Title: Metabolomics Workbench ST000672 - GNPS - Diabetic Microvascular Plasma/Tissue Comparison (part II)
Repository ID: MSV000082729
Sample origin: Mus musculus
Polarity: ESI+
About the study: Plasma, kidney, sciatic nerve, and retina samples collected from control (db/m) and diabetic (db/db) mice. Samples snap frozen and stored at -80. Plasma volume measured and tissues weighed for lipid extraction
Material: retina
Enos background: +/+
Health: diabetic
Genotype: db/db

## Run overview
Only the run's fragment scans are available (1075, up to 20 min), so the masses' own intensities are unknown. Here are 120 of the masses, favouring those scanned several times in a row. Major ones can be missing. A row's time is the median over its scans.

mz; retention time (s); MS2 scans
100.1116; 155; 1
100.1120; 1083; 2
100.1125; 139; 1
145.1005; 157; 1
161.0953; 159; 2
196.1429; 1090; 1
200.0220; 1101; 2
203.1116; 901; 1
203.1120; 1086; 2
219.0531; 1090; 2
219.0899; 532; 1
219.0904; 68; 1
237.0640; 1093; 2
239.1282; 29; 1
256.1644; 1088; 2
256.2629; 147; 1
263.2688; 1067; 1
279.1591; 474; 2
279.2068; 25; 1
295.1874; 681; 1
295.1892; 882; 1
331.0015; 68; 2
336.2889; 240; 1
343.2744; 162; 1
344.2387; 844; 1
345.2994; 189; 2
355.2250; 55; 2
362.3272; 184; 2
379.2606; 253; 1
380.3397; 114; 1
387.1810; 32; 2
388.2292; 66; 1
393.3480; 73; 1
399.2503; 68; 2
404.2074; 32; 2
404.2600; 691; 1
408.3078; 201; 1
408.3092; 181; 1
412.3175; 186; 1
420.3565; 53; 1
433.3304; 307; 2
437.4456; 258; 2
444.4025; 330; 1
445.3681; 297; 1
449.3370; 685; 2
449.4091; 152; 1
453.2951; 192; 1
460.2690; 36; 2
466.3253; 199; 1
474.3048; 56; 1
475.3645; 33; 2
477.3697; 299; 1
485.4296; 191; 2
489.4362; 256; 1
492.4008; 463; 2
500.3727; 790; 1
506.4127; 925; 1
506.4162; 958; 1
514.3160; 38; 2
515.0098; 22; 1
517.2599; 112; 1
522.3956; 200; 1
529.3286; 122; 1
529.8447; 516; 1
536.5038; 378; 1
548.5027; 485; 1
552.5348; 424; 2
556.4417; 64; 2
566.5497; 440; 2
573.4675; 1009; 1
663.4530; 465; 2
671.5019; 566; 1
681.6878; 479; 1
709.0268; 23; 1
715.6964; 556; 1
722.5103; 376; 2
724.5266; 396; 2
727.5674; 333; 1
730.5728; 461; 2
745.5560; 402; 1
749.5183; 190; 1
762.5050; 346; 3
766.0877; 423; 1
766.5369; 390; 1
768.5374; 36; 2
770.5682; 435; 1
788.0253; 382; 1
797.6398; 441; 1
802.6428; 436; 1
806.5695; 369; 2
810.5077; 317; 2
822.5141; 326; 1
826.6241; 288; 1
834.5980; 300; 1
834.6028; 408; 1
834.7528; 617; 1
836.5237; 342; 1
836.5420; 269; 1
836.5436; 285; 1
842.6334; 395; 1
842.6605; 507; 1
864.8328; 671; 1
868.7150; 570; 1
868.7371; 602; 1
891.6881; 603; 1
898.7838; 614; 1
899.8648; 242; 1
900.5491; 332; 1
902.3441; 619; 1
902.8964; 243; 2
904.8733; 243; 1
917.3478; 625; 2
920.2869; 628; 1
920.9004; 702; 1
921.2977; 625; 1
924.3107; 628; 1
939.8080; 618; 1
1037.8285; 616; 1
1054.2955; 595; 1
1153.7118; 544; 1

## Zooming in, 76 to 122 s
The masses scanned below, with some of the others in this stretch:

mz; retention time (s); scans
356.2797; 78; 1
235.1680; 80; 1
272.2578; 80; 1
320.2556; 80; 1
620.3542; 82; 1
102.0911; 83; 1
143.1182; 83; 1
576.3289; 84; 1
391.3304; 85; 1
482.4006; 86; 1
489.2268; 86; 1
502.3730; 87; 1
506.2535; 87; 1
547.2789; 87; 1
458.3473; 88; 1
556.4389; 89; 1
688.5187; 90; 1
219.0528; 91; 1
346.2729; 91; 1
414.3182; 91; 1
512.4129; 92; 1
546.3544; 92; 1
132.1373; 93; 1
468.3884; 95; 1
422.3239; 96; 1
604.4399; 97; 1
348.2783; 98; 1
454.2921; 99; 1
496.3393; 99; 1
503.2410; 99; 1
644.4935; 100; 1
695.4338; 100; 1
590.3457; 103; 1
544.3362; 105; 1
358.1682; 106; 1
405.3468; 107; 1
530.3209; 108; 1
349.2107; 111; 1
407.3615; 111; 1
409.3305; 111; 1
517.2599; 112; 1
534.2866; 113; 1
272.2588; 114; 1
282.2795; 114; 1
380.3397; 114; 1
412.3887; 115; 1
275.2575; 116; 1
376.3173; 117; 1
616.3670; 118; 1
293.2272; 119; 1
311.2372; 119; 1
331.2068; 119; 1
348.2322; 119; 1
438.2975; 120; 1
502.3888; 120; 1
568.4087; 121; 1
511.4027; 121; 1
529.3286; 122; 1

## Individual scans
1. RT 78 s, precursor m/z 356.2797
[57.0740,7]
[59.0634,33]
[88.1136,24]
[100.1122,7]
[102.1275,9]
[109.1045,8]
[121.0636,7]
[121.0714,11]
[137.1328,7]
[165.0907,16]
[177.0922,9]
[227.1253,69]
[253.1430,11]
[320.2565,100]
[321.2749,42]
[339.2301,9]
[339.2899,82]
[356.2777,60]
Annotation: Ion formula probably C20H38NO4+. A better scan would help confirm this.

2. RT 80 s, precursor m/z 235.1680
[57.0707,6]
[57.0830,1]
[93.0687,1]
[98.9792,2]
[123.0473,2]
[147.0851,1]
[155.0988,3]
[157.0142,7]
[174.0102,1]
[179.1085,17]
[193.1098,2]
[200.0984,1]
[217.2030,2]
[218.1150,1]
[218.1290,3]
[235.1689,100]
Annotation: Ion formula probably C15H23O2+. A better scan would help confirm this.

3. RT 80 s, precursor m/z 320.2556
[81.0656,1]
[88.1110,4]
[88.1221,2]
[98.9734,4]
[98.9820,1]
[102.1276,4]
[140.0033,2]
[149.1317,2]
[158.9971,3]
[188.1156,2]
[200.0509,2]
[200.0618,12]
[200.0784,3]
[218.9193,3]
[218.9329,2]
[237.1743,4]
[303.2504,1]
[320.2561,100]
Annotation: Composition C18H35NNaO2+; not identified further. Another ion of the same compound would help confirm this.

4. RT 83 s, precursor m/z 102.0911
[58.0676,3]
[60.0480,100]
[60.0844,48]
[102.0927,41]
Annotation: Ion formula probably C5H12NO+.

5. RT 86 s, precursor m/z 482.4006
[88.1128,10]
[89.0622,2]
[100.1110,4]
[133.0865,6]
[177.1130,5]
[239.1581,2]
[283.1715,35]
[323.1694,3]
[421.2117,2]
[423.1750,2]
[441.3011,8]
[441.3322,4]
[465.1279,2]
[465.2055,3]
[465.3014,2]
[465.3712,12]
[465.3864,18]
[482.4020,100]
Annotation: By mass alone: 133.0865 C6H13O3+, 88.1128 C5H14N+. Possible markers: 133.0865 (polyethylene glycol unit). No formula scored well. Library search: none.

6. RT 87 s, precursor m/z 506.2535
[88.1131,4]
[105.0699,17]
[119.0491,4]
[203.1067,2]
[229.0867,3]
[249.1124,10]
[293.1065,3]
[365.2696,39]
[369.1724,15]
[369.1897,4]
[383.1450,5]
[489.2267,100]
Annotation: Ion formula probably C30H36NO6+.
Peak formulas, by exact mass:
- m/z 105.0699 C8H9+
- m/z 249.1124 C14H17O4+
- m/z 369.1724 C25H23NO2+•
- m/z 489.2267 C30H33O6+ loss of NH3

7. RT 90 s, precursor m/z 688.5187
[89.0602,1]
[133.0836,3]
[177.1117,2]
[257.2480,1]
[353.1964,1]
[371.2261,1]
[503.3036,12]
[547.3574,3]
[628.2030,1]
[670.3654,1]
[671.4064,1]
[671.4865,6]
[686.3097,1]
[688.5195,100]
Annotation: Ion formula probably C34H74NO12+.
Peak formulas, by exact mass:
- m/z 89.0602 C4H9O2+
- m/z 177.1117 C8H17O4+
- m/z 257.2480 C16H33O2+
- m/z 353.1964 C19H29O6+
- m/z 371.2261 C16H35O9+
- m/z 503.3036 C22H47O12+
- m/z 688.5195 C34H74NO12+ (precursor)
Possible structures for C34H70O12 [M+NH4]+ (probability):
- 0.13 CCCCCCCCCCCCOCCOCCOCCOCCOCCOCCOCCOCCOCCOCCOCCO
- 0.06 CCCCCCCCCOCCOCCOCCOCCOCCOCCOCCOCCOCCOCCOCCOCCC
- 0.81 not listed

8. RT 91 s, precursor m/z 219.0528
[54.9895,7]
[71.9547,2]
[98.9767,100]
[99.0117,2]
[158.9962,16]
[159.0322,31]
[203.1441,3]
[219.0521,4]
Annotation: Likely metal adduct ion.

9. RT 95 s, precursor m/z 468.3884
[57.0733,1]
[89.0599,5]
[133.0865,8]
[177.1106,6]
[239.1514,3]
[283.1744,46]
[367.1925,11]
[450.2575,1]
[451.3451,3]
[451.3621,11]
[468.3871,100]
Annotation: [M+NH4]+ of C24H50O7; a weak lead is Hexaethylene glycol monododecyl ether, CCCCCCCCCCCCOCCOCCOCCOCCOCCOCCO or something close to it. Likely class: Organooxygen compounds.
Peak formulas, by exact mass:
- m/z 283.1744 C12H27O7+
- m/z 451.3621 C24H51O7+ loss of NH3
- m/z 468.3871 C24H54NO7+ (precursor)
Possible structures for C24H50O7 [M+NH4]+ (probability):
- 0.27 Hexaethylene glycol monododecyl ether, CCCCCCCCCCCCOCCOCCOCCOCCOCCOCCO
- 0.04 CCCCCCCCCCC(C)OCCOCCOCCOCCOCCOCCO (in silico)
- 0.03 CCCCCCCC(CCCC)OCCOCCOCCOCCOCCOCCO
- 0.66 not listed

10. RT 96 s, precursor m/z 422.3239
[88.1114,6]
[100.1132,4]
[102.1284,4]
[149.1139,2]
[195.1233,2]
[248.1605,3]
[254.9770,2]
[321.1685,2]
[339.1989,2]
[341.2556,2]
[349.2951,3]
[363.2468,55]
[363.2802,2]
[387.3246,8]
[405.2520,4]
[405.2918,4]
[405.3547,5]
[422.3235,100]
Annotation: Composition C23H45NNaO4+; not identified further. Another ion of the same compound would help confirm this.

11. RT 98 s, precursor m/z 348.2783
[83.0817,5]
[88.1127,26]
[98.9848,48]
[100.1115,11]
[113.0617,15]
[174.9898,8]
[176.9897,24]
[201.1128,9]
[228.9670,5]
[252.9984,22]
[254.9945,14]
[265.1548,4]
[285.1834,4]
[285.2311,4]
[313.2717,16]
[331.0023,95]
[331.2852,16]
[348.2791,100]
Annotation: By mass alone: 100.1115 C6H14N+, 88.1127 C5H14N+. No formula scored well. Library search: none.

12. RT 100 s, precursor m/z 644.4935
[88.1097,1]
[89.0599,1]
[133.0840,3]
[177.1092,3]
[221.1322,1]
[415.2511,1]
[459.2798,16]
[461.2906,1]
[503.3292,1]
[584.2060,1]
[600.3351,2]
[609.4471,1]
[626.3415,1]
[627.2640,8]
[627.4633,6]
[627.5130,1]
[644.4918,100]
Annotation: Ion formula probably C32H70NO11+. A better scan would help confirm this.

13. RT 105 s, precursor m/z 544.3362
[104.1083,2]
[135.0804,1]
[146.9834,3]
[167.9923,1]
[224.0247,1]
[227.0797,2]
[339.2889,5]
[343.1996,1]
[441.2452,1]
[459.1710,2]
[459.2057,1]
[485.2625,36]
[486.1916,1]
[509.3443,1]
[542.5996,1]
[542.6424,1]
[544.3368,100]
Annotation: Likely formula C26H52NO7P ([M+Na]+, ion C26H52NNaO7P+). Likely class: Glycerophospholipids.
Peak formulas, by exact mass:
- m/z 146.9834 C4H4O4P+
- m/z 227.0797 C9H17NaO3P+
- m/z 485.2625 C23H43NaO7P+ loss of C3H9N
- m/z 544.3368 C26H52NNaO7P+ (precursor)

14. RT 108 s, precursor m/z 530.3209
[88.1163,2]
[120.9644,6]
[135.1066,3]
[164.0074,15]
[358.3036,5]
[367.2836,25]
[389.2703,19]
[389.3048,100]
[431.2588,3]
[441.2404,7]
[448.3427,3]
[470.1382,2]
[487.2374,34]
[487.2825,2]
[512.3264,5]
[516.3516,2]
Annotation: LPE 22:4, C27H48NO7P, [M+H]+; lysophosphatidylethanolamine by its class-specific fragments. The chain is known only by its carbons and double bonds.
Peak formulas, by exact mass:
- m/z 367.2836 C22H39O4+
- m/z 389.2703 C24H37O4+
- m/z 389.3048 C25H41O3+
- m/z 441.2404 C23H38O6P+ loss of C4H11NO

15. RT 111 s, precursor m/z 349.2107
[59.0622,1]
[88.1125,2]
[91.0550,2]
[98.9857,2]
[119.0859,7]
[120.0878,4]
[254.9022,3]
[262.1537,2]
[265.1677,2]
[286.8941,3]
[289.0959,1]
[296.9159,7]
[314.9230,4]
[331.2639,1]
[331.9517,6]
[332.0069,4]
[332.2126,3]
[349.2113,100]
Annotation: By mass alone: 119.0859 C9H11+, 91.0550 C7H7+, 88.1125 C5H14N+. Possible markers: 91.0550 (benzyl or tropylium). No formula scored well. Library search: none.

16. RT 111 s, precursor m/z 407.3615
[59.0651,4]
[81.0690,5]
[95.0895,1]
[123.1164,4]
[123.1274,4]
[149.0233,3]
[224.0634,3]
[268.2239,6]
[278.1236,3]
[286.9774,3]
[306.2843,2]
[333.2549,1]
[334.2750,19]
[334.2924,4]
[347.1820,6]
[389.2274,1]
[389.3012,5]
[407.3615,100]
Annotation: By mass alone: 123.1164 C9H15+, 81.0690 C6H9+. No formula scored well. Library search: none.

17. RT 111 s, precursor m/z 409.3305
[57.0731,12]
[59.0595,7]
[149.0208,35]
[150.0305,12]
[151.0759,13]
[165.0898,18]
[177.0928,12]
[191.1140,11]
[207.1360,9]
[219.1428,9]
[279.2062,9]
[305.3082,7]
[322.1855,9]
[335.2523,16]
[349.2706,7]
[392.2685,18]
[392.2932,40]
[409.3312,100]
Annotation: By mass alone: 59.0595 C2H7N2+. No formula scored well. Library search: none.

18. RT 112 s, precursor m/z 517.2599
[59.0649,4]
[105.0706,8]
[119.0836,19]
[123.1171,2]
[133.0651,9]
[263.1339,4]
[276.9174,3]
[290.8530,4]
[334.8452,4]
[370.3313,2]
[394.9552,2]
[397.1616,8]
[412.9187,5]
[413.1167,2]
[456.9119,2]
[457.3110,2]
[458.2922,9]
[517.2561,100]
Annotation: By mass alone: 123.1171 C9H15+, 105.0706 C8H9+. No formula scored well. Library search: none.

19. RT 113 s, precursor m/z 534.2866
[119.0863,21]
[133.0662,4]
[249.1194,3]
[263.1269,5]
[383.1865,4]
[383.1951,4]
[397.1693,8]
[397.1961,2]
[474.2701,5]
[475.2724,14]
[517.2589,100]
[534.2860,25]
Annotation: Losses from the precursor: NH3 to 517.2589. By mass alone: 119.0863 C9H11+. No formula scored well. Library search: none.

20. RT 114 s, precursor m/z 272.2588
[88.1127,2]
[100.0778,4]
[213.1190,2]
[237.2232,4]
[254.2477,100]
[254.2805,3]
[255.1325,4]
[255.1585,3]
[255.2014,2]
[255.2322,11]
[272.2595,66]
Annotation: Ion formula probably C16H34NO2+. Another ion of the same compound would help confirm this.
Peak formulas, by exact mass:
- m/z 254.2477 C16H32NO+ loss of H2O
- m/z 255.2322 C16H31O2+ loss of NH3
- m/z 272.2595 C16H34NO2+ (precursor)

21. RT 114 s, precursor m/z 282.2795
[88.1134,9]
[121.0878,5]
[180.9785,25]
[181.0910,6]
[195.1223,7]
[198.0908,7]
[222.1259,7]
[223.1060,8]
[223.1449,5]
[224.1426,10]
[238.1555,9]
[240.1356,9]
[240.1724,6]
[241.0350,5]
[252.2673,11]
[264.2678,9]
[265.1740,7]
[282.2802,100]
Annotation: Ion formula probably C18H36NO+.

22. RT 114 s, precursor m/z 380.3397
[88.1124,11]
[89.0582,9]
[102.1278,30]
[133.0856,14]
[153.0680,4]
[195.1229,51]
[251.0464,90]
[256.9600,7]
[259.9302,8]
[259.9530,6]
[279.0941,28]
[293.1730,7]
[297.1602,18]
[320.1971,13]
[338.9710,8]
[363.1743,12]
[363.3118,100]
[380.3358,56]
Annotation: By mass alone: 102.1278 C6H16N+, 88.1124 C5H14N+. No formula scored well. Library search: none.

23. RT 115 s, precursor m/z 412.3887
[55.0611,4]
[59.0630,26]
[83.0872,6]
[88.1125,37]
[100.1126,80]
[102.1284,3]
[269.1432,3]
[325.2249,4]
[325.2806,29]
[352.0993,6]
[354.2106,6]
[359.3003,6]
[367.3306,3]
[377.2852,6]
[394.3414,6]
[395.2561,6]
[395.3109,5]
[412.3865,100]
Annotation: By mass alone: 100.1126 C6H14N+, 88.1125 C5H14N+. No formula scored well. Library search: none.

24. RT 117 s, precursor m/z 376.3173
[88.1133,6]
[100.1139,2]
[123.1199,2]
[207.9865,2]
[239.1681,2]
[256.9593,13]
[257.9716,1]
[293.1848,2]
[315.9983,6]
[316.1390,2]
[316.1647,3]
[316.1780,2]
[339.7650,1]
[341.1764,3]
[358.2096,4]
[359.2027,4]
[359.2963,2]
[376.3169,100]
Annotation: No formula scored well. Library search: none.

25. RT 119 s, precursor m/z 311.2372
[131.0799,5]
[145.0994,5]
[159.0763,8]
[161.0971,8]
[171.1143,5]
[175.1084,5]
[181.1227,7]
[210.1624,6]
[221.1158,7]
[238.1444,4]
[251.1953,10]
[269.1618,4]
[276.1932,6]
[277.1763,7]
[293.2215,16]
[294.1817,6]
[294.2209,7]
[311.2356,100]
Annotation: Ion formula probably C22H31O+. A better scan would help confirm this.

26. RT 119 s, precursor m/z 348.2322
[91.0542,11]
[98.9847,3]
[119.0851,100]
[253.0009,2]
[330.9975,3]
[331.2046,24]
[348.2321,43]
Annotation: Likely formula C24H26O ([M+NH4]+, ion C24H30NO+).
Peak formulas, by exact mass:
- m/z 91.0542 C7H7+
- m/z 119.0851 C9H11+
- m/z 331.2046 C24H27O+ loss of NH3
- m/z 348.2321 C24H30NO+ (precursor)
Possible structures for C24H26O [M+NH4]+ (probability):
- 0.18 2,4-Bis(1-methyl-1-phenylethyl)phenol, CC(C)(c1ccccc1)c1ccc(O)c(C(C)(C)c2ccccc2)c1
- 0.03 3,5-bis(2-phenylpropan-2-yl)phenol, CC(C)(c1ccccc1)c1cc(O)cc(C(C)(C)c2ccccc2)c1
- 0.79 not listed

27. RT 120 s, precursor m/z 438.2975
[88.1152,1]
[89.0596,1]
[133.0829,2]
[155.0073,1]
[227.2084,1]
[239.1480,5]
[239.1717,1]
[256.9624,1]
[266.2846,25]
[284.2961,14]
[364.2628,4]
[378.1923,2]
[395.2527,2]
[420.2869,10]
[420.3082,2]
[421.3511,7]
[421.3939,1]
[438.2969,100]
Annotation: Lipid LPE O-16:1 (C21H44NO6P, [M+H]+); chains and positions are not fixed.
Peak formulas, by exact mass:
- m/z 266.2846 C18H36N+
- m/z 284.2961 C18H38NO+
- m/z 364.2628 C18H39NO4P+ loss of C3H6O2
- m/z 420.2869 C21H43NO5P+ loss of H2O
- m/z 438.2969 C21H45NO6P+ (precursor)

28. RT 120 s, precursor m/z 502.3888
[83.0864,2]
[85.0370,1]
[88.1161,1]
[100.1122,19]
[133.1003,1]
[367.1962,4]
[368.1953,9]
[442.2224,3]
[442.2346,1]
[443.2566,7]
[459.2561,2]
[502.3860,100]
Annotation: By mass alone: 133.1003 C10H13+, 100.1122 C6H14N+, 83.0864 C6H11+. No formula scored well. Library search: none.

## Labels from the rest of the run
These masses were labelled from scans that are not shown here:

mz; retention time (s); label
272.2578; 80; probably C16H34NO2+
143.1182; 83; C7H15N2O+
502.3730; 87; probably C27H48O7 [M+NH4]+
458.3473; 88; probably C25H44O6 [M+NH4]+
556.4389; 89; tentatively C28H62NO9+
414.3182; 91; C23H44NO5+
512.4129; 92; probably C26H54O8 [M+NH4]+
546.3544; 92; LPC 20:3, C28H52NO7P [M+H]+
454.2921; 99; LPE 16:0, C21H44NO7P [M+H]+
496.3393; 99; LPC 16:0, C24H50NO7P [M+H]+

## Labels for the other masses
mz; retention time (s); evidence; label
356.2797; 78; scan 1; tentatively C20H38NO4+
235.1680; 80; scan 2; tentatively C15H23O2+
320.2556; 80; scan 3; probably C18H35NNaO2+
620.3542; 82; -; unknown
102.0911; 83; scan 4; tentatively C5H12NO+
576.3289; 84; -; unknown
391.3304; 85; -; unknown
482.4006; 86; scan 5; unknown
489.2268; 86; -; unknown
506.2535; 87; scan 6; tentatively C30H36NO6+
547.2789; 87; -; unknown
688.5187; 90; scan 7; tentatively C34H74NO12+
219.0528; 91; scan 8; probably a metal adduct ion
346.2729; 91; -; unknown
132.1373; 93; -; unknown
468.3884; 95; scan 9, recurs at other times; tentatively Hexaethylene glycol monododecyl ether or an isomer, C24H50O7 [M+NH4]+, usually a lab contaminant (perhaps background, or a peak's tail)
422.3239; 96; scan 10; probably C23H45NNaO4+
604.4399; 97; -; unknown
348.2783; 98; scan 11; unknown
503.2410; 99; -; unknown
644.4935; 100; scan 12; tentatively C32H70NO11+
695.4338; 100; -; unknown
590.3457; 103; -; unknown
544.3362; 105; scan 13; probably C26H52NO7P [M+Na]+
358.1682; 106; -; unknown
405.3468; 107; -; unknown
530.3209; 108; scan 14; LPE 22:4, C27H48NO7P [M+H]+
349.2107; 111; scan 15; unknown
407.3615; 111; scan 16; unknown
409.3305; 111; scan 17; unknown
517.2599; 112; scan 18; unknown
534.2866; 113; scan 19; unknown
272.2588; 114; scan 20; tentatively C16H34NO2+
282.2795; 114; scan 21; tentatively C18H36NO+
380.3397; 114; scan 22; unknown
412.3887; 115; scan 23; unknown
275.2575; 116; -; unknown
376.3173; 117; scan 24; unknown
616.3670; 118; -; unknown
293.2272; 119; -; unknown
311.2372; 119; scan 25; tentatively C22H31O+
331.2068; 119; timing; probably [M+H]+ of the molecule that gives 348.2322 (C24H26O)
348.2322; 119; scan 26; probably C24H26O [M+NH4]+
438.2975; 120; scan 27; LPE O-16:1, C21H44NO6P [M+H]+
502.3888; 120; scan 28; unknown
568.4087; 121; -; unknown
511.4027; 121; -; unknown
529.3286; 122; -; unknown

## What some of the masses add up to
- At 119 s, 2 masses probably come from one molecule, C24H26O: 348.2322 [M+NH4]+ and 331.2068 [M+H]+.